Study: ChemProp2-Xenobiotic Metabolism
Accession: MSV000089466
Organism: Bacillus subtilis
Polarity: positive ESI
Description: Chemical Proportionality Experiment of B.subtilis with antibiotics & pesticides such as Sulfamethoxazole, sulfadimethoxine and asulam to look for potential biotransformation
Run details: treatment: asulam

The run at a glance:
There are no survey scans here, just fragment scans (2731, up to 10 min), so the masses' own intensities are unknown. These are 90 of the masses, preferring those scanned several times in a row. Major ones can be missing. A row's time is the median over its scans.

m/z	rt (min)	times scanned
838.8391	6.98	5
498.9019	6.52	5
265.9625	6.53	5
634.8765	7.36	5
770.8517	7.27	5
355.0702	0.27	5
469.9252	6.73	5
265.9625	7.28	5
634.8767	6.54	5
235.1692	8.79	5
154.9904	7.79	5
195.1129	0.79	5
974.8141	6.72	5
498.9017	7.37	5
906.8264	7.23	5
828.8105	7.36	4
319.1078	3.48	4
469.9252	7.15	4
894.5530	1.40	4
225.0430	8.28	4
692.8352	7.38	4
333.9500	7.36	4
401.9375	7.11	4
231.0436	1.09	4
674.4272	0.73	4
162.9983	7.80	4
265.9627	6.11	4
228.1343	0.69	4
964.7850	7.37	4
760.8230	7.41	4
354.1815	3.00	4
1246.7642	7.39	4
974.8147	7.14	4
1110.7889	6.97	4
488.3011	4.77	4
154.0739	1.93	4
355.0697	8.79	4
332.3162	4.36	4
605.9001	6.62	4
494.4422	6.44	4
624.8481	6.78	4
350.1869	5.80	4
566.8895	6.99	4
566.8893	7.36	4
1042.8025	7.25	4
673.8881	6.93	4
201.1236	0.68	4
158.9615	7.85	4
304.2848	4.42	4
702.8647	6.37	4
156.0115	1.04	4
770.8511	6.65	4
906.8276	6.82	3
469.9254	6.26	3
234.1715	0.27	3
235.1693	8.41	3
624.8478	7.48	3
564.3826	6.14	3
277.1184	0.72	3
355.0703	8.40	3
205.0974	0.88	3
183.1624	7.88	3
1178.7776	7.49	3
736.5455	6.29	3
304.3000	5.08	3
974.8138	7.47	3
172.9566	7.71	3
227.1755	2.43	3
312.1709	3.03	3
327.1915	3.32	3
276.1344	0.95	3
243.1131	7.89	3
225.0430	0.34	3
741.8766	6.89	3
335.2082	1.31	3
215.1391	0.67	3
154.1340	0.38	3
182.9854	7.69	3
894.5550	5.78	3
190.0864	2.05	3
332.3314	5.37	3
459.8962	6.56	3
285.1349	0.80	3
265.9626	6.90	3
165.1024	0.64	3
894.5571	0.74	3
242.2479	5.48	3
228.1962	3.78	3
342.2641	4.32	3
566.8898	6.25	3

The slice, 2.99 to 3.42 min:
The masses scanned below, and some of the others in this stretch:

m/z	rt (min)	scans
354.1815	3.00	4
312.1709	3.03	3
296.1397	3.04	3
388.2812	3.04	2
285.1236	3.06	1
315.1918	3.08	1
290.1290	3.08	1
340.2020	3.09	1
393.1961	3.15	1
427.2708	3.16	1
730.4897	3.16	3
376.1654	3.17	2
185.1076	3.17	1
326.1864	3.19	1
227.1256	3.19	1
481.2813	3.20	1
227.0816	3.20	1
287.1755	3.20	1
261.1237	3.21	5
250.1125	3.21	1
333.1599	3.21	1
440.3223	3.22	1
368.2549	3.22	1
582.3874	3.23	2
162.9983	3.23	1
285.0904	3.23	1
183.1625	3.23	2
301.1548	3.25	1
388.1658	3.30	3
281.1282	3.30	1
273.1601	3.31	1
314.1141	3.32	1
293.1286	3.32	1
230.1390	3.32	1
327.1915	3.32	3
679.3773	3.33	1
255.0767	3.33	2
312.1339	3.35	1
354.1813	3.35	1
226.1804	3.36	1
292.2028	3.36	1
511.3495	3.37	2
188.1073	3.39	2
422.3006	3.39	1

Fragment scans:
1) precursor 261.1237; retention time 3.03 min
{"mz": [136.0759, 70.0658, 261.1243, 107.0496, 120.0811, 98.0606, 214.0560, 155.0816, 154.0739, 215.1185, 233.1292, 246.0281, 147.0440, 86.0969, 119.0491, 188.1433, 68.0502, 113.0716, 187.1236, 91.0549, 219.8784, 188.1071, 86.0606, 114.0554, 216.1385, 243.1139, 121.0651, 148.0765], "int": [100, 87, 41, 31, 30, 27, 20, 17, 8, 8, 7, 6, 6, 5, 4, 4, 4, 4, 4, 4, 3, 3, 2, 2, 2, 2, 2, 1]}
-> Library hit: cyclo(tyrosyl-prolyl); C14H16N2O3; [M+H]+; O=C1C(Cc2ccc(O)cc2)N=C(O)C2CCCN12. (Organic acids and derivatives > Carboxylic acids and derivatives).
Peaks: 70.0658 = C4H8N+ pyrrolinium (proline/pyrrolidine immonium) | 98.0606 = C5H8NO+ | 107.0496 = C7H7O+ hydroxybenzyl | 113.0716 = C5H9N2O+ | 119.0491 = C8H7O+ | 136.0759 = C8H10NO+ tyrosine immonium | 147.0440 = C9H7O2+ | 155.0816 = C7H11N2O2+ (piece *C1N=C(O)C2CCCN2C1=O) | 188.1071 = C12H14NO+ | 233.1292 = C13H17N2O2+ | 261.1243 = precursor

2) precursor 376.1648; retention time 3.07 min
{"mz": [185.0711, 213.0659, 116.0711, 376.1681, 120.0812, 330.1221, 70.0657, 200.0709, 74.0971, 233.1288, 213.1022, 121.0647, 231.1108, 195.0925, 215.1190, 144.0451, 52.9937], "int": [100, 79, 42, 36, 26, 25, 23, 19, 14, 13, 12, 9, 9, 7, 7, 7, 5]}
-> Fragments with one fitting formula: 121.0647 C8H9O+, 120.0812 C8H10N+, 116.0711 C5H10NO2+, 70.0657 C4H8N+.

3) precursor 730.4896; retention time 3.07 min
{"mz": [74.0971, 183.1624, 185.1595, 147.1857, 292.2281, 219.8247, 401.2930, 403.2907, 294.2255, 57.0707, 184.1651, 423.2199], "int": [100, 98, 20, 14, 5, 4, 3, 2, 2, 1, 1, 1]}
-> Ranked ion formulas (unconfirmed): C42H68NO9+ 0.49. Fragments with one fitting formula: 74.0971 C4H12N+.

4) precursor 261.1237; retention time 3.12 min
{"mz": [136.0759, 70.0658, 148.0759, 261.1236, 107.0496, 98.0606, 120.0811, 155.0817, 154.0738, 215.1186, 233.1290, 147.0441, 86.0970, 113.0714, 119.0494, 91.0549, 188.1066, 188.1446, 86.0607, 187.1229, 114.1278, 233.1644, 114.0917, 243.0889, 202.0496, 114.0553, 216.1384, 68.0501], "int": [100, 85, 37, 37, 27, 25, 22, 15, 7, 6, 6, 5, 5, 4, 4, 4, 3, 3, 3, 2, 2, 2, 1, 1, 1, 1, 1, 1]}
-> [M+H]+, C14H16N2O3, O=C1C(Cc2ccc(O)cc2)N=C(O)C2CCCN12, cyclo(tyrosyl-prolyl) [level 2] Regioisomers cannot be ruled out by MS2. Belongs to Organic acids and derivatives / Carboxylic acids and derivatives.
Peaks: 70.0658 = C4H8N+ pyrrolinium (proline/pyrrolidine immonium) | 98.0606 = C5H8NO+ | 107.0496 = C7H7O+ hydroxybenzyl | 113.0714 = C5H9N2O+ | 119.0494 = C8H7O+ | 136.0759 = C8H10NO+ tyrosine immonium | 147.0441 = C9H7O2+ | 155.0817 = C7H11N2O2+ (piece *C1N=C(O)C2CCCN2C1=O) | 188.1066 = C12H14NO+ | 233.1290 = C13H17N2O2+ | 261.1236 = precursor

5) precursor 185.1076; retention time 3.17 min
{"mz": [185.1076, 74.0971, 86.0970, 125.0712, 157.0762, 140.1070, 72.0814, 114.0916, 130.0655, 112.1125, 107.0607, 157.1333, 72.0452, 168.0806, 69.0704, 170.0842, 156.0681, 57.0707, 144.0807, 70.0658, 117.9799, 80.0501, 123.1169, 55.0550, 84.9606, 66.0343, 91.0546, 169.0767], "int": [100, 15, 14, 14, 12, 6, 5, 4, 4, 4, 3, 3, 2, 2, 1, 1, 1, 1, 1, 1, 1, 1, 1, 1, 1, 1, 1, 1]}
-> Ion C12H13N2+, likely [M+H]+ of C12H12N2; structure open.

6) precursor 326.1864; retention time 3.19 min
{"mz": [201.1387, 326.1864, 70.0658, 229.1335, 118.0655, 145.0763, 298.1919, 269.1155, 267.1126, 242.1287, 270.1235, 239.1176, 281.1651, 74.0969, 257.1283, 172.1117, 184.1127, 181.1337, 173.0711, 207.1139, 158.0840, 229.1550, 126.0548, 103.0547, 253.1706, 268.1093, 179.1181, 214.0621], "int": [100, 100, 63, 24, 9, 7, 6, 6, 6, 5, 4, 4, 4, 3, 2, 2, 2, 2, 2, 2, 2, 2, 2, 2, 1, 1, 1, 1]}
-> Ion C19H24N3O2+, likely [M+H]+ of C19H23N3O2; structure open. Estimated probability 0.74. Likely class: Carboxylic acids and derivatives.
Peaks: 70.0658 = C4H8N+ | 118.0655 = C8H8N+ | 145.0763 = C9H9N2+ | 201.1387 = C13H17N2+ | 229.1335 = C14H17N2O+ | 242.1287 = C14H16N3O+ | 267.1126 = C16H15N2O2+ | 298.1919 = C18H24N3O+ | 326.1864 = precursor
Structure candidates for C19H23N3O2 [M+H]+, most likely first: CC(C)CC1(c2c[nH]c3ccccc23)NC(=O)C2CCCN2C1=O 13% | other 87%

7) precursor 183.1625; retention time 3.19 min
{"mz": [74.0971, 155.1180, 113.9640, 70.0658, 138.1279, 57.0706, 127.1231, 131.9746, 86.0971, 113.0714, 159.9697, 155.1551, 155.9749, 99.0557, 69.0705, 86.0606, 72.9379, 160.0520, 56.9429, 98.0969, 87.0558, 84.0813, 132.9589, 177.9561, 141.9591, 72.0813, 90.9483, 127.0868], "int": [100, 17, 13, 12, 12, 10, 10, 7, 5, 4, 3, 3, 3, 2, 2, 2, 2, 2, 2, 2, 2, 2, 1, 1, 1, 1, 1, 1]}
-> Fragments with one fitting formula: 138.1279 C9H16N+, 127.1231 C7H15N2+, 86.0971 C5H12N+, 74.0971 C4H12N+, 70.0658 C4H8N+.

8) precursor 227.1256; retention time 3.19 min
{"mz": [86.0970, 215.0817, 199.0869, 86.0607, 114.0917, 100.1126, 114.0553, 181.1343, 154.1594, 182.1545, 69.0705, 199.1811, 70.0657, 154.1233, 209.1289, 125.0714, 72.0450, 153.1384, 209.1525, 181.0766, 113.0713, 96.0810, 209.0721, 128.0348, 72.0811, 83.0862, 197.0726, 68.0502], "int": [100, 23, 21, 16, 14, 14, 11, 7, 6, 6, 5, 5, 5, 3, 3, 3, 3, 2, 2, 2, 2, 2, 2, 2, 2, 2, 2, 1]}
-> Fragments with one fitting formula: 86.0970 C5H12N+, 70.0657 C4H8N+, 69.0705 C5H9+.

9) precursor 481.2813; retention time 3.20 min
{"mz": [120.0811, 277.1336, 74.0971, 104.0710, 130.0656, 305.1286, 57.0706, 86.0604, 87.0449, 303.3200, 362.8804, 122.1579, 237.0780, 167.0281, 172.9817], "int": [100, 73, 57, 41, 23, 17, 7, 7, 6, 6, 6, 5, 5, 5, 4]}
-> Best ion formula, uncertain: C27H37N4O4+. Estimated probability 0.66.
Peaks: 57.0706 = C4H9+ | 74.0971 = C4H12N+ | 86.0604 = C4H8NO+ | 87.0449 = C4H7O2+ | 104.0710 = C4H10NO2+ | 120.0811 = C8H10N+ | 130.0656 = C9H8N+ | 237.0780 = C13H9N4O+ | 277.1336 = C18H17N2O+ | 305.1286 = C19H17N2O2+

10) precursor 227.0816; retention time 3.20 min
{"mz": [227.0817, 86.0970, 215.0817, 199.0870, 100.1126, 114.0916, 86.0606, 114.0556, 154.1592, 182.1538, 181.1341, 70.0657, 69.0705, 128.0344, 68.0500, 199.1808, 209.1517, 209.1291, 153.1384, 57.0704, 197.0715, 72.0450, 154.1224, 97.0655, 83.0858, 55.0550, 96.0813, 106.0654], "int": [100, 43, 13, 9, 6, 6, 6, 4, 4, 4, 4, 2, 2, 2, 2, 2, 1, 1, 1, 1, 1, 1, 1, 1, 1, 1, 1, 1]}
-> Best ion formula, uncertain: C13H11N2O2+.

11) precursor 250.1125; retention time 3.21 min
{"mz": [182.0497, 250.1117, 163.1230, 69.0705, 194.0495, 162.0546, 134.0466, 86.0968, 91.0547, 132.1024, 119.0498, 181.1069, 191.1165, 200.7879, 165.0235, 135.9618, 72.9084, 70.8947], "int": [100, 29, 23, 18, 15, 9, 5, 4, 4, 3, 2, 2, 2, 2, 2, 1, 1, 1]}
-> [M+H]+ of C11H15N5S; best candidate, uncertain: N-(3-methylbut-2-enyl)-2-methylsulfanyl-7H-purin-6-amine, CSc1nc(NCC=C(C)C)c2[nH]cnc2n1. Estimated probability 0.59.
Peaks: 69.0705 = C5H9+ | 134.0466 = C5H4N5+ | 163.1230 = C10H15N2+ | 182.0497 = C6H8N5S+ | 194.0495 = C7H8N5S+ | 250.1117 = precursor
Structure candidates for C11H15N5S [M+H]+, most likely first: N-(3-methylbut-2-enyl)-2-methylsulfanyl-7H-purin-6-amine, CSc1nc(NCC=C(C)C)c2[nH]cnc2n1 59% | other 41%

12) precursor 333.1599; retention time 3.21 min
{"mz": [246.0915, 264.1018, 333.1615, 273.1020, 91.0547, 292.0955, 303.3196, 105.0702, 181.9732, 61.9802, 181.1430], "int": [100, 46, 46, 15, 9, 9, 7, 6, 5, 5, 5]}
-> Ion C21H21N2O2+, likely [M+H]+ of C21H20N2O2; structure open. Estimated probability 0.82.
Peaks: 91.0547 = C7H7+ | 105.0702 = C8H9+ | 246.0915 = C17H12NO+ | 264.1018 = C17H14NO2+ | 273.1020 = C18H13N2O+ | 333.1615 = precursor

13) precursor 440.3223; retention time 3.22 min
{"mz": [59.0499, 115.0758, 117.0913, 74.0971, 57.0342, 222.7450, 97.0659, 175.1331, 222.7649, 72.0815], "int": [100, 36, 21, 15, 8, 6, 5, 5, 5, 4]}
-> Best ion formula, uncertain: C21H46NO8+. Estimated probability 0.61.
Peaks: 57.0342 = C3H5O+ | 59.0499 = C3H7O+ | 97.0659 = C6H9O+ | 115.0758 = C6H11O2+ | 117.0913 = C6H13O2+ | 175.1331 = C9H19O3+

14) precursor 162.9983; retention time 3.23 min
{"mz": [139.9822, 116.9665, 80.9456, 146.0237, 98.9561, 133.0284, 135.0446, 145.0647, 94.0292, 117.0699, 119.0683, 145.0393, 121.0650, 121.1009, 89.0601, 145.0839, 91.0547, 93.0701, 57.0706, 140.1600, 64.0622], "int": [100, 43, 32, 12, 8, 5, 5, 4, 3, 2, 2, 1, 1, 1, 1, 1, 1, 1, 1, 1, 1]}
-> Reads as inorganic or metal-containing ion. Estimated probability 0.80.

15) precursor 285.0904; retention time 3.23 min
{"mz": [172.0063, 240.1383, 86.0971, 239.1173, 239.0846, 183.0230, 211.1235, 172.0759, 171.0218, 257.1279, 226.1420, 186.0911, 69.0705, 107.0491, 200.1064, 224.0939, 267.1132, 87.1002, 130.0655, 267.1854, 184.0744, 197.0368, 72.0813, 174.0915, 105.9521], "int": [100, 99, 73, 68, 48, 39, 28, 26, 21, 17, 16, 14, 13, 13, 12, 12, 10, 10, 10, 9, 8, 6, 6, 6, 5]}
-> Ion C12H17N2O4S+, likely [M+H]+ of C12H16N2O4S; structure open. Estimated probability 0.80. Likely class: Carboxylic acids and derivatives.
Peaks: 69.0705 = C5H9+ | 72.0813 = C4H10N+ | 86.0971 = C5H12N+ | 107.0491 = C7H7O+ | 130.0655 = C9H8N+ | 171.0218 = C6H7N2O2S+ | 172.0063 = C6H6NO3S+ | 172.0759 = C11H10NO+ | 174.0915 = C11H12NO+ | 183.0230 = C7H7N2O2S+ | 186.0911 = C12H12NO+ | 239.0846 = C11H15N2O2S+

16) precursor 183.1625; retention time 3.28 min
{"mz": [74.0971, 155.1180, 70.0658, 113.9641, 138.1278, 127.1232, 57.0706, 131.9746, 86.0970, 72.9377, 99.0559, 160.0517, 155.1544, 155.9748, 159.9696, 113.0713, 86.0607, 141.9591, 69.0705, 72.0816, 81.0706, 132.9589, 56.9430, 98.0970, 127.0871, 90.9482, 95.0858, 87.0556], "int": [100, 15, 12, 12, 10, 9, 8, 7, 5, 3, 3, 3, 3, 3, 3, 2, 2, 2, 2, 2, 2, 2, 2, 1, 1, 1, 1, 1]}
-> Fragments with one fitting formula: 138.1278 C9H16N+, 127.1232 C7H15N2+, 86.0970 C5H12N+, 74.0971 C4H12N+.

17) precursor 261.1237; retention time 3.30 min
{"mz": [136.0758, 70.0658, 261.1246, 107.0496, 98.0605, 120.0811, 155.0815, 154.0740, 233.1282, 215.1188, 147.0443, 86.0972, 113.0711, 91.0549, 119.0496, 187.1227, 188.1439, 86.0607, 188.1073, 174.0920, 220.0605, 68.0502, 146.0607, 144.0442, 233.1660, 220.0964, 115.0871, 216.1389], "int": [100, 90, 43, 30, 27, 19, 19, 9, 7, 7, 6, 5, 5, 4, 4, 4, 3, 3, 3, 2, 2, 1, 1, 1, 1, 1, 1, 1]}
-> Putatively cyclo(tyrosyl-prolyl) (C14H16N2O3, [M+H]+): O=C1C(Cc2ccc(O)cc2)N=C(O)C2CCCN12. (Organic acids and derivatives / Carboxylic acids and derivatives).
Peaks: 70.0658 = C4H8N+ pyrrolinium (proline/pyrrolidine immonium) | 98.0605 = C5H8NO+ | 107.0496 = C7H7O+ hydroxybenzyl | 113.0711 = C5H9N2O+ | 119.0496 = C8H7O+ | 136.0758 = C8H10NO+ tyrosine immonium | 147.0443 = C9H7O2+ | 155.0815 = C7H11N2O2+ (piece *C1N=C(O)C2CCCN2C1=O) | 188.1073 = C12H14NO+ | 233.1282 = C13H17N2O2+ | 261.1246 = precursor

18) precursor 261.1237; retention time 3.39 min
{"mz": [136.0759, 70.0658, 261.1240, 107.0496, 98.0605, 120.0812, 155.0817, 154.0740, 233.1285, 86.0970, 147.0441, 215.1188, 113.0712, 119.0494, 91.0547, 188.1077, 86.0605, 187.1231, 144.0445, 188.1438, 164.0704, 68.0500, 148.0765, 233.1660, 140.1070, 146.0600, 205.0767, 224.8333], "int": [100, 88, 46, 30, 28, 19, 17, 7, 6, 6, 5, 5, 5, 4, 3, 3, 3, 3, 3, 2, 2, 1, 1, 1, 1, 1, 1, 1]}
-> cyclo(tyrosyl-prolyl), C14H16N2O3, [M+H]+, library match (level 2). SMILES O=C1C(Cc2ccc(O)cc2)N=C(O)C2CCCN12. Compound class: Organic acids and derivatives / Carboxylic acids and derivatives.
Peaks: 70.0658 = C4H8N+ pyrrolinium (proline/pyrrolidine immonium) | 98.0605 = C5H8NO+ | 107.0496 = C7H7O+ hydroxybenzyl | 113.0712 = C5H9N2O+ | 119.0494 = C8H7O+ | 136.0759 = C8H10NO+ tyrosine immonium | 147.0441 = C9H7O2+ | 155.0817 = C7H11N2O2+ (piece *C1N=C(O)C2CCCN2C1=O) | 188.1077 = C12H14NO+ | 233.1285 = C13H17N2O2+ | 261.1240 = precursor

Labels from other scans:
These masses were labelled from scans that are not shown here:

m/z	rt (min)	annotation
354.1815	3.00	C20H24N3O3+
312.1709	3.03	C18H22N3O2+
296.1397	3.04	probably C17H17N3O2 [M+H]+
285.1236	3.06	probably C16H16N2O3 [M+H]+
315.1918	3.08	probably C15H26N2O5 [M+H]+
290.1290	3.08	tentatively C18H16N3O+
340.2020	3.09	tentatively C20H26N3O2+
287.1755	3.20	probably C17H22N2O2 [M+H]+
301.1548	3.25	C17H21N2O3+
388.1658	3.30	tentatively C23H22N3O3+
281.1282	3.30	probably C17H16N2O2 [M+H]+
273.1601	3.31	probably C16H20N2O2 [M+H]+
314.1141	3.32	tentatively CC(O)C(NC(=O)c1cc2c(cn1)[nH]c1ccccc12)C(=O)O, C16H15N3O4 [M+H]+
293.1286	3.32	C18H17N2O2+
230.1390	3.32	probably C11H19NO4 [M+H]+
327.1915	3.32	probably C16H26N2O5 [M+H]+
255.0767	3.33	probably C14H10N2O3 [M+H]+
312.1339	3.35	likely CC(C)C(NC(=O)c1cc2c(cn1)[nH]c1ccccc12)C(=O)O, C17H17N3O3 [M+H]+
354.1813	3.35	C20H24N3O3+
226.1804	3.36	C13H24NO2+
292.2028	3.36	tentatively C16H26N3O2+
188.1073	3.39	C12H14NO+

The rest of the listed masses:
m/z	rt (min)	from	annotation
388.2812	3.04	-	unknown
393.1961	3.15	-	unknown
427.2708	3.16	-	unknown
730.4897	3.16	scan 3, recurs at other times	unknown (perhaps background, or a peak's tail)
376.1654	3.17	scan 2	unknown
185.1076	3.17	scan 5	probably C12H12N2 [M+H]+
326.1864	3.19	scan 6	probably C19H23N3O2 [M+H]+
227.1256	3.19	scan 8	unknown
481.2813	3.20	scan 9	tentatively C27H37N4O4+
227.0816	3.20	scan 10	tentatively C13H11N2O2+
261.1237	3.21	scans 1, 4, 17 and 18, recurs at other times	putatively cyclo(tyrosyl-prolyl), C14H16N2O3 [M+H]+ (perhaps background, or a peak's tail)
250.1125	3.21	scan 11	tentatively N-(3-methylbut-2-enyl)-2-methylsulfanyl-7H-purin-6-amine, C11H15N5S [M+H]+
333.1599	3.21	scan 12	probably C21H20N2O2 [M+H]+
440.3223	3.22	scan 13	tentatively C21H46NO8+
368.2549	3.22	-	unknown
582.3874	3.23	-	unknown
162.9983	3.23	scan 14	probably an inorganic or metal-containing ion
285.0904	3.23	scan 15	probably C12H16N2O4S [M+H]+
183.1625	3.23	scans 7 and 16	unknown
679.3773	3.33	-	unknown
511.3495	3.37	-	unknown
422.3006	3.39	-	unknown